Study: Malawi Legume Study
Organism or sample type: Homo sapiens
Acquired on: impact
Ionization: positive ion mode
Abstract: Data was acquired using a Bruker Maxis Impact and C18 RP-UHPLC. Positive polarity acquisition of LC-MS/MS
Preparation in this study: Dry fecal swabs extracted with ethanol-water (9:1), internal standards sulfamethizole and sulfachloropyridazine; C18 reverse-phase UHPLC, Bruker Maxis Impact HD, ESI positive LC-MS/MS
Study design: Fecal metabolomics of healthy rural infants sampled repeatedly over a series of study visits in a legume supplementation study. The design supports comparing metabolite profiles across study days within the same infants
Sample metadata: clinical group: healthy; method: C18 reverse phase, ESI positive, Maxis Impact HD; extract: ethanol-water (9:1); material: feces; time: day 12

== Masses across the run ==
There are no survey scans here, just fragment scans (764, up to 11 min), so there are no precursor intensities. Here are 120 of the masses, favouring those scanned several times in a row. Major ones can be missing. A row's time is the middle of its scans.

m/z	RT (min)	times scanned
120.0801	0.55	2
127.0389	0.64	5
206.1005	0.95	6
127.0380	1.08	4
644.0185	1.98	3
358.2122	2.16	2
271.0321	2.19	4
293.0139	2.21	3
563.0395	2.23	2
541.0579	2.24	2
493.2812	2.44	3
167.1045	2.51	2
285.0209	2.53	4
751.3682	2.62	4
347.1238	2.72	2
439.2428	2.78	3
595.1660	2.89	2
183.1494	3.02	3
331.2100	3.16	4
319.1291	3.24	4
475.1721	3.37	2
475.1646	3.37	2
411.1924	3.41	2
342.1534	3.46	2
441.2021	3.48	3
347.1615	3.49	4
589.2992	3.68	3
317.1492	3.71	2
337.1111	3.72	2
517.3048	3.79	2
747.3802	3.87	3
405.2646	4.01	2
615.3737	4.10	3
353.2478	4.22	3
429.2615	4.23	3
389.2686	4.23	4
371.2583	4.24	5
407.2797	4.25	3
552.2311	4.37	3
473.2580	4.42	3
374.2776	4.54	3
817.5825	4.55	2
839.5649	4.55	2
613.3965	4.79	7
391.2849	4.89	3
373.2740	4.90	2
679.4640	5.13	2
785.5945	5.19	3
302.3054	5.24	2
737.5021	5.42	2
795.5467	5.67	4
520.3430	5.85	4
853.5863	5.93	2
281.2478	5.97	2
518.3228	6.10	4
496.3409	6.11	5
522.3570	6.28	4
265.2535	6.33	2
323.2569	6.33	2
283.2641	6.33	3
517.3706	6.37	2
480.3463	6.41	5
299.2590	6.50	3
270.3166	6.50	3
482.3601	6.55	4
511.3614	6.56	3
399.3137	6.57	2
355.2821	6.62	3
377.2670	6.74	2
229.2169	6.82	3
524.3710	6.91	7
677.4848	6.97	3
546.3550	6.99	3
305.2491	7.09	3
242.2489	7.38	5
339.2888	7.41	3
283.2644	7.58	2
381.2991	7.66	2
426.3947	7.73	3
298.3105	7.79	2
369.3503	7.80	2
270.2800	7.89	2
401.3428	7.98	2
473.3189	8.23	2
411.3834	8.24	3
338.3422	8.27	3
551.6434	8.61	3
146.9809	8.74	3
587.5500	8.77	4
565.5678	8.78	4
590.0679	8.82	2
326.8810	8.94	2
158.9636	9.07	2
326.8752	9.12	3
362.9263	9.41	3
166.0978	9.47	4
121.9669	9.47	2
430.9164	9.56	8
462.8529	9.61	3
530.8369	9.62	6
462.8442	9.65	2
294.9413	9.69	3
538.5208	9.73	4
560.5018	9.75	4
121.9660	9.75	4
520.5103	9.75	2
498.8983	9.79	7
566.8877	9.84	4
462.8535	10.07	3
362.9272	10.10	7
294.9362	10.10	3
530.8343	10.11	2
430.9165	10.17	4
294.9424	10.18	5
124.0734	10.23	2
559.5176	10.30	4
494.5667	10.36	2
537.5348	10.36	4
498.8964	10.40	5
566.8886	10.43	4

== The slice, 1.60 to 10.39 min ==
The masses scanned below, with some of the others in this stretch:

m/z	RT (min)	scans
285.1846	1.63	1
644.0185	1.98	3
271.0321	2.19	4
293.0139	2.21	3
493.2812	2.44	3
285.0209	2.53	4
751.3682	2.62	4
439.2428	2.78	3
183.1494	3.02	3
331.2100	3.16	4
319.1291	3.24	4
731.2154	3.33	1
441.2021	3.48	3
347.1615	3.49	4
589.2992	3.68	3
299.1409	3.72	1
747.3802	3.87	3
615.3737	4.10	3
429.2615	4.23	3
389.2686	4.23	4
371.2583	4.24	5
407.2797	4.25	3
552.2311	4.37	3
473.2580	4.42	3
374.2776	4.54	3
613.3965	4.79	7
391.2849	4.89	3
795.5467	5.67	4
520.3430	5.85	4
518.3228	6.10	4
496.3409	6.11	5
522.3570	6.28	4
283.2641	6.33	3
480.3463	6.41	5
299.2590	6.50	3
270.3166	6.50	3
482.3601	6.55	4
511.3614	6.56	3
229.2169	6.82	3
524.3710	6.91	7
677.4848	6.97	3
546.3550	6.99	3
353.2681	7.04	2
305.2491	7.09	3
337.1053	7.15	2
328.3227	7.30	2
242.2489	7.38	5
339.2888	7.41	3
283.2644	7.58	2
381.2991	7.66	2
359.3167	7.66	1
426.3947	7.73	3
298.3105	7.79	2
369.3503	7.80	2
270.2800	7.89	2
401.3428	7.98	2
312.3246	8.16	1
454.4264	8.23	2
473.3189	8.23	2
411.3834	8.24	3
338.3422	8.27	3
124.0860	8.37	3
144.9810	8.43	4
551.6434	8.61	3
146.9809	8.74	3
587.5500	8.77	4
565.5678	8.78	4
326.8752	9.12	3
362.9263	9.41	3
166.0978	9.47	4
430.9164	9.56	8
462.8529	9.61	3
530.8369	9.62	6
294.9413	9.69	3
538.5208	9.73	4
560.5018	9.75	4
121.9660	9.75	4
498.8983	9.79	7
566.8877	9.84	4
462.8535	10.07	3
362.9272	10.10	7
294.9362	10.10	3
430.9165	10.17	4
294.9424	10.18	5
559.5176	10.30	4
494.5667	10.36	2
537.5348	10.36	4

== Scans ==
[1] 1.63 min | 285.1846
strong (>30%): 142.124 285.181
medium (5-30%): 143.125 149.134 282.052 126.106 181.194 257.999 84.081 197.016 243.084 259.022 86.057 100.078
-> By mass alone: 149.134 C11H17+, 84.081 C5H10N+.

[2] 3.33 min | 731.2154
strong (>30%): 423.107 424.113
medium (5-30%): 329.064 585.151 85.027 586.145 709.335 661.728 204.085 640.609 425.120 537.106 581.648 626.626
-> Ion formula probably C33H40NaO17+. Confidence 0.57.
Fragment ions:
  85.027 = C2H6NaO2+
  425.120 = C21H22NaO8+

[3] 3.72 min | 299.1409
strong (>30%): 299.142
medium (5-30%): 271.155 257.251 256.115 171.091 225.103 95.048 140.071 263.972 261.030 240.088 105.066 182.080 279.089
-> Ion formula probably C17H19N2O3+. A better scan would help confirm this.

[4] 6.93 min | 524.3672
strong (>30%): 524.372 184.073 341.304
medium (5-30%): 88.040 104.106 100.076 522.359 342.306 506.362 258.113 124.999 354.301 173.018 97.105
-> Ion formula probably C26H55NO7P+. A better scan would help confirm this. Confidence 0.82.
Fragment ions:
  88.040 = C3H6NO2+
  100.076 = C5H10NO+
  104.106 = C5H14NO+
  124.999 = C2H6O4P+
  184.073 = C5H15NO4P+
  341.304 = C21H41O3+
  354.301 = C21H40NO3+
  506.362 = C26H53NO6P+
  524.372 = precursor

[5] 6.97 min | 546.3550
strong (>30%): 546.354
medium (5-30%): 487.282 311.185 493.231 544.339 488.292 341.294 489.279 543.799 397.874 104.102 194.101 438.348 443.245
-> Tentatively the lipid LPC 18:0 or its isomer PC O-18:0 (C26H54NO7P, [M+Na]+).

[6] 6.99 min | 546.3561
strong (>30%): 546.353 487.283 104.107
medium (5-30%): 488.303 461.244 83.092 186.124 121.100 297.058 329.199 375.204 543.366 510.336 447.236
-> Ion formula C26H54NNaO7P+; adduct and structure open. A better scan would help confirm this.

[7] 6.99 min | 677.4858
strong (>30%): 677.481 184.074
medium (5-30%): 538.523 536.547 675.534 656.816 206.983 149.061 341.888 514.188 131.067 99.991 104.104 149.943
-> Ion formula probably C35H70N2O8P+.
Fragment ions:
  149.061 = C9H9O2+
  184.074 = C5H15NO4P+
  538.523 = C34H68NO3+
  677.481 = precursor

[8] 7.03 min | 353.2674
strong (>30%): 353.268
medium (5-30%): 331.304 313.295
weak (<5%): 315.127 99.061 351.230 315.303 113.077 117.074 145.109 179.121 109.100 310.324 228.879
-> Ion formula probably C21H37O4+. A better scan would help confirm this.

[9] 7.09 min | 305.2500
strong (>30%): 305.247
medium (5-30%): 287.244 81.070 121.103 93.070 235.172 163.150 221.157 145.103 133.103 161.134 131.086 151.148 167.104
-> Ion formula probably C20H33O2+.

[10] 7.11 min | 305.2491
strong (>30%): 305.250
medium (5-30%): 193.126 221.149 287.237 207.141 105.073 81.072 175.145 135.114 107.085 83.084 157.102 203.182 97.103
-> Ion formula probably C20H33O2+.

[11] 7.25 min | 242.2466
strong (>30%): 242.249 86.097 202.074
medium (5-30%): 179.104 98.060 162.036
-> Ion formula probably C15H32NO+. A better scan would help confirm this.

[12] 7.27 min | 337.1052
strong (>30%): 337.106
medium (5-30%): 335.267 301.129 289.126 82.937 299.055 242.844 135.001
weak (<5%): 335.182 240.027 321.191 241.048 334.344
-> Ion formula probably C18H18NaO5+. A better scan would help confirm this.

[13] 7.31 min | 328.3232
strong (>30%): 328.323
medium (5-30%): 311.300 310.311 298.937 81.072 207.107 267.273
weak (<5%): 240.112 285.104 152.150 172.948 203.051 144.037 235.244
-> Ion formula probably C20H42NO2+.

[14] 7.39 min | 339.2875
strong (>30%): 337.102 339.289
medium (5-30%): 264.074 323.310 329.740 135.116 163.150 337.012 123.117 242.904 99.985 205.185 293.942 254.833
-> Ion formula probably C21H39O3+. A better scan would help confirm this.

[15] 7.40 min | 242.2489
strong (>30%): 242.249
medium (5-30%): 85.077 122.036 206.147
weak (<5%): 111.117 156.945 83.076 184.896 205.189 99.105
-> Ion formula probably C15H32NO+. A better scan would help confirm this.

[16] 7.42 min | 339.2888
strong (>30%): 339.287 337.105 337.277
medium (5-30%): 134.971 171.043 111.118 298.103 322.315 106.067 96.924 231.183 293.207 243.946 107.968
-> Ion formula probably C21H39O3+. A better scan would help confirm this.

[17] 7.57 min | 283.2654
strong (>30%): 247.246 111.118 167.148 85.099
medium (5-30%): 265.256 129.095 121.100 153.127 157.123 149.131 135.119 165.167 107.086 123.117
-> Ion formula probably C18H35O2+.

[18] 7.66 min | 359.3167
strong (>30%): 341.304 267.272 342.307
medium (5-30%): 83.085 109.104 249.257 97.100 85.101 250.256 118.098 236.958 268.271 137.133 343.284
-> Probably MG 18:0, C21H42O4, as [M+H]+. A better scan would help confirm this. Confidence 0.71.
Fragment ions:
  83.085 = C6H11+
  85.101 = C6H13+
  97.100 = C7H13+
  137.133 = C10H17+
  249.257 = C18H33+
  341.304 = C21H41O3+
  343.284 = C20H39O4+

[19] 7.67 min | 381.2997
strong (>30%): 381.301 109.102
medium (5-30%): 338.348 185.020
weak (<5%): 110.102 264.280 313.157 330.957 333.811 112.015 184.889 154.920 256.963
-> Elutes with scan 18, and the two masses fit one molecule, C21H42O4, as [M+H]+ there and [M+Na]+ here. Without that clue: Ion formula probably C23H41O4+. A better scan would help confirm this. Confidence 0.70.
Fragment ions:
  109.102 = C8H13+
  381.301 = precursor

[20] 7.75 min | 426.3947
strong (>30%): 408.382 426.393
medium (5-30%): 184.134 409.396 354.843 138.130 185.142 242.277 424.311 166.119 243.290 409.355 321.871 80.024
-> Likely formula C26H51NO3 ([M+H]+, ion C26H52NO3+). Confidence 0.71.
Fragment ions:
  184.134 = C10H18NO2+
  408.382 = C26H50NO2+
  426.393 = precursor

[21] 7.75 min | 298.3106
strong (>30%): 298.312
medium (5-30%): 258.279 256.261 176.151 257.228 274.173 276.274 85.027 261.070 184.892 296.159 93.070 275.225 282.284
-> Ion formula C19H40NO+; adduct and structure open.

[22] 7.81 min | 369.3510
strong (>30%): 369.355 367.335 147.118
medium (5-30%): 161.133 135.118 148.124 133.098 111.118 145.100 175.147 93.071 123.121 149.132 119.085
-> Ion formula C27H45+; adduct and structure open.

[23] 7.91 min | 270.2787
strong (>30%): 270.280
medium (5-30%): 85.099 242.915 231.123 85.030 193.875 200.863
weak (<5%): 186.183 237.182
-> Ion formula probably C17H36NO+. A better scan would help confirm this.

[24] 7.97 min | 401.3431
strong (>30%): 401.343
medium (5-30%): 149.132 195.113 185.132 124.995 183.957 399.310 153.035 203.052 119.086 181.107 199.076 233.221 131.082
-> Ion formula probably C27H45O2+.

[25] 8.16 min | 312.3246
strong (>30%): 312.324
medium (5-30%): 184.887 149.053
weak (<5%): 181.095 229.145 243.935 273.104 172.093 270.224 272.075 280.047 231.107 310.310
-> Ion formula probably C20H42NO+. A better scan would help confirm this.

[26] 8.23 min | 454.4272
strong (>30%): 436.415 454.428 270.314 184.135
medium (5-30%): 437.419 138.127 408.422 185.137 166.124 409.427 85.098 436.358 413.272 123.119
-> [M+H]+ of C28H55NO3; a weak lead is 10-(octadecylamino)-10-oxodecanoic acid, CCCCCCCCCCCCCCCCCCNC(=O)CCCCCCCCC(=O)O or something close to it. Confidence 0.64.
Fragment ions:
  138.127 = C9H16N+
  184.135 = C10H18NO2+
  270.314 = C18H40N+
  408.422 = C27H54NO+
  436.415 = C28H54NO2+
  454.428 = precursor

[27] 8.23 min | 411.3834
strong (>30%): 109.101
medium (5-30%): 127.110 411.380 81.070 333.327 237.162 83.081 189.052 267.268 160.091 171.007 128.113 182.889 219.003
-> Ion formula C26H51O3+; adduct and structure open. A better scan would help confirm this. Confidence 0.94.
Fragment ions:
  81.070 = C6H9+
  109.101 = C8H13+
  267.268 = C18H35O+
  411.380 = precursor

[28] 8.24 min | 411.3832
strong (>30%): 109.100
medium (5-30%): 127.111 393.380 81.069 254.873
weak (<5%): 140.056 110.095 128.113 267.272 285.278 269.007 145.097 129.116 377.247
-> Ion formula C26H51O3+; adduct and structure open. A better scan would help confirm this. Confidence 0.92.
Fragment ions:
  81.069 = C6H9+
  109.100 = C8H13+
  127.111 = C8H15O+
  285.278 = C18H37O2+
Structure candidates for C26H50O3 [M+H]+, most likely first:
  4-(oxolan-2-yl)butan-2-yl octadecanoate, CCCCCCCCCCCCCCCCCC(=O)OC(C)CCC1CCCO1: 0.10
  other: 0.90

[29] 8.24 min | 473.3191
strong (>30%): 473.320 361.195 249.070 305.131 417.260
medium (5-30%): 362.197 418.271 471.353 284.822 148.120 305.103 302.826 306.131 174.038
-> Likely formula C29H45O3P ([M+H]+, ion C29H46O3P+). Confidence 0.74. Likely class: Benzene and substituted derivatives. A better scan would help confirm this.
Fragment ions:
  305.131 = C17H22O3P+
  361.195 = C21H30O3P+
  473.320 = precursor
Structure candidates for C29H45O3P [M+H]+, most likely first:
  bis(2,4-ditert-butylphenyl) methyl phosphite, COP(Oc1ccc(C(C)(C)C)cc1C(C)(C)C)Oc1ccc(C(C)(C)C)cc1C(C)(C)C: 0.17
  CC(C)(C)c1ccc(OP(C)(=O)Oc2ccc(C(C)(C)C)cc2C(C)(C)C)c(C(C)(C)C)c1: 0.15
  other: 0.68

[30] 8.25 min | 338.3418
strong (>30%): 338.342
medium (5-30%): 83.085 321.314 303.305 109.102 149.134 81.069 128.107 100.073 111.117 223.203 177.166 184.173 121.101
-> Tentatively the lipid FA 22:1 amide (C22H43NO, [M+H]+). Confidence 0.55.
Fragment ions:
  81.069 = C6H9+
  83.085 = C6H11+
  109.102 = C8H13+
  111.117 = C8H15+
  121.101 = C9H13+
  128.107 = C7H14NO+
  149.134 = C11H17+
  303.305 = C22H39+
  321.314 = C22H41O+
  338.342 = precursor

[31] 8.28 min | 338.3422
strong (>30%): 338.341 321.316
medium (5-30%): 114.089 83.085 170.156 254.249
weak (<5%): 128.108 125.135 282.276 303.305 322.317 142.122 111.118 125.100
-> Tentatively the lipid FA 22:1 amide (C22H43NO, [M+H]+). Confidence 0.69.
Fragment ions:
  83.085 = C6H11+
  128.108 = C7H14NO+
  142.122 = C8H16NO+
  254.249 = C16H32NO+
  303.305 = C22H39+
  321.316 = C22H41O+
  338.341 = precursor

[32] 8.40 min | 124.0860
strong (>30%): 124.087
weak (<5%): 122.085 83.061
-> Ion formula probably C6H10N3+. A better scan would help confirm this.

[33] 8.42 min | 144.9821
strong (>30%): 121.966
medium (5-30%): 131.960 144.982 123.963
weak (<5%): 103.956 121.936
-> Reads as inorganic or metal-containing ion. Confidence 0.80.

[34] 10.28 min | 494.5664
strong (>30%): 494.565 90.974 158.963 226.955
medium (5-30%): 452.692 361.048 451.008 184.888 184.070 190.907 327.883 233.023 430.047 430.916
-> Ion formula probably C34H72N+. Some main peaks are unassigned, so the spectrum may be mixed.

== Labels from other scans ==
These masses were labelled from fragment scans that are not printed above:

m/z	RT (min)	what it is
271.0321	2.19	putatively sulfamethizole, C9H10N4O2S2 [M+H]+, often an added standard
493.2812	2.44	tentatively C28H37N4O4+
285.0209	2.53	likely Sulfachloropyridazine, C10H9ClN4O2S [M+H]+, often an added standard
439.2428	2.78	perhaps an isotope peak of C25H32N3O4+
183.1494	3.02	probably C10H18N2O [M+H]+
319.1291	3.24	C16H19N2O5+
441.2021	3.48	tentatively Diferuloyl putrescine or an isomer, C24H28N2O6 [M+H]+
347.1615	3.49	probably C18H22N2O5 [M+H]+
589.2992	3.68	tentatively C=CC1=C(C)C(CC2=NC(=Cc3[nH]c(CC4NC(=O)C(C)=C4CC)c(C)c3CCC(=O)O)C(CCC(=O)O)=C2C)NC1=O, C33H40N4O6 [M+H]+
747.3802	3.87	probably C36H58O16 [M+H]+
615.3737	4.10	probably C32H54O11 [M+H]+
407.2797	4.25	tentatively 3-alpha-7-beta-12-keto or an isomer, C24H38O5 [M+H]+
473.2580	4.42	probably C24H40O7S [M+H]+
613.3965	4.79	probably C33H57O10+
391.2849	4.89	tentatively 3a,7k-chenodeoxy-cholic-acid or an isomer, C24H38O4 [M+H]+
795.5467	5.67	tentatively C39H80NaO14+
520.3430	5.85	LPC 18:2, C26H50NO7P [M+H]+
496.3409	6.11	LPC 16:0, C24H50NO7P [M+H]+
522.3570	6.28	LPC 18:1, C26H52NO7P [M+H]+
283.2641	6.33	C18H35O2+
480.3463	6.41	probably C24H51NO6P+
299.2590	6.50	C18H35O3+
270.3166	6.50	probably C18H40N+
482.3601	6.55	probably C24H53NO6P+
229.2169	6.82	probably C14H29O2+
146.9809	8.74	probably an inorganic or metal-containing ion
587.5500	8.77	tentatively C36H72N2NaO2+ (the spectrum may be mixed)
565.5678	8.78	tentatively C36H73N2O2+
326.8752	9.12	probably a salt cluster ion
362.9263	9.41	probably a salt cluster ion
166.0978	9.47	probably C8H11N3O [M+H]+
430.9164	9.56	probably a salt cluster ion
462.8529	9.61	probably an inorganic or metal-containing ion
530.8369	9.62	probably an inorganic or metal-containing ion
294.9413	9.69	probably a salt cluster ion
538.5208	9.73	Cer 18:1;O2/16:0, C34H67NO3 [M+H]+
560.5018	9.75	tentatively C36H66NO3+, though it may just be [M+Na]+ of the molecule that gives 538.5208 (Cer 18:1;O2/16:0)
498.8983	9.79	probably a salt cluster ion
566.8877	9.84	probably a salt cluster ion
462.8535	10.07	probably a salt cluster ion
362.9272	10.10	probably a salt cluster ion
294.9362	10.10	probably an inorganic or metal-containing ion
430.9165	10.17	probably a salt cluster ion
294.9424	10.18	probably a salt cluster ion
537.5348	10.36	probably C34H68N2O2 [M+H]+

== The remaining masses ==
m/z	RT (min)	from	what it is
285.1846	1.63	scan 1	unknown
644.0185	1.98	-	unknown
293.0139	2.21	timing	probably [M+Na]+ of the molecule that gives 271.0321 (putatively sulfamethizole), often an added standard
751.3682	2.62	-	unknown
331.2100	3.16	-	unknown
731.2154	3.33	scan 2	tentatively C33H40NaO17+
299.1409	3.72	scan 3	tentatively C17H19N2O3+
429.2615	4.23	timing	probably [M+Na]+ of the molecule that gives 407.2797 (tentatively 3-alpha-7-beta-12-keto or an isomer)
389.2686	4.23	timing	probably [M+H-H2O]+ of the molecule that gives 407.2797 (tentatively 3-alpha-7-beta-12-keto or an isomer)
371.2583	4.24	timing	probably [M+H-2H2O]+ of the molecule that gives 407.2797 (tentatively 3-alpha-7-beta-12-keto or an isomer)
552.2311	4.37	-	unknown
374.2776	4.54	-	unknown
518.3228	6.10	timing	probably [M+Na]+ of the molecule that gives 496.3409 (LPC 16:0)
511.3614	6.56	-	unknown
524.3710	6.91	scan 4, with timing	probably [M+H]+ of the molecule that gives 546.3550 (tentatively LPC 18:0 or its isomer PC O-18:0)
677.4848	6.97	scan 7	tentatively C35H70N2O8P+
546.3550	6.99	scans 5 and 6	tentatively LPC 18:0 or its isomer PC O-18:0, C26H54NO7P [M+Na]+
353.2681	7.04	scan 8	tentatively C21H37O4+
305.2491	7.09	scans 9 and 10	tentatively C20H33O2+
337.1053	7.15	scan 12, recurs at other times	tentatively C18H18NaO5+ (perhaps background, or a peak's tail)
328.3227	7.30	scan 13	tentatively C20H42NO2+
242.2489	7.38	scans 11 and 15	tentatively C15H32NO+
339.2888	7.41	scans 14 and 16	tentatively C21H39O3+
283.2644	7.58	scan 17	tentatively C18H35O2+
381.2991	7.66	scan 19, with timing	tentatively C23H41O4+, though it may just be [M+Na]+ of the molecule that gives 359.3167 (likely MG 18:0)
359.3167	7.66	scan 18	likely MG 18:0, C21H42O4 [M+H]+
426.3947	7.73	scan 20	probably C26H51NO3 [M+H]+
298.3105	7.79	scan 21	probably C19H40NO+
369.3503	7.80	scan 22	probably C27H45+
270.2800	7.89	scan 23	tentatively C17H36NO+
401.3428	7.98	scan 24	tentatively C27H45O2+
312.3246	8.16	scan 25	tentatively C20H42NO+
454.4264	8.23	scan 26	tentatively 10-(octadecylamino)-10-oxodecanoic acid or an isomer, C28H55NO3 [M+H]+, usually a lab contaminant
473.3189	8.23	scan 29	probably C29H45O3P [M+H]+
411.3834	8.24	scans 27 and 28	probably C26H51O3+
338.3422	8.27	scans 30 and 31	tentatively FA 22:1 amide, C22H43NO [M+H]+, usually a lab contaminant
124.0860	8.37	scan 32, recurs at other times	tentatively C6H10N3+ (perhaps background, or a peak's tail)
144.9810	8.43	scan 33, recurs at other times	probably an inorganic or metal-containing ion (perhaps background, or a peak's tail)
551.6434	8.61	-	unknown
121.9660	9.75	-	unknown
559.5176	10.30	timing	probably [M+Na]+ of the molecule that gives 537.5348 (C34H68N2O2)
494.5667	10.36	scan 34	tentatively C34H72N+ (the spectrum may be mixed)

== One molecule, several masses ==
- At 2.19 min, 2 masses probably come from one molecule, putatively sulfamethizole (C9H10N4O2S2), often an added standard: 271.0321 [M+H]+ and 293.0139 [M+Na]+.
- At 4.25 min, 4 masses probably come from one molecule, tentatively 3-alpha-7-beta-12-keto or an isomer (C24H38O5): 407.2797 [M+H]+, 429.2615 [M+Na]+, 389.2686 [M+H-H2O]+ and 371.2583 [M+H-2H2O]+.
- At 6.11 min, 2 masses probably come from one molecule, LPC 16:0 (C24H50NO7P): 496.3409 [M+H]+ and 518.3228 [M+Na]+.
- At 6.99 min, 2 masses probably come from one molecule, tentatively LPC 18:0 or its isomer PC O-18:0 (C26H54NO7P): 546.3550 [M+Na]+ and 524.3710 [M+H]+.
- At 10.36 min, 2 masses probably come from one molecule, C34H68N2O2: 537.5348 [M+H]+ and 559.5176 [M+Na]+.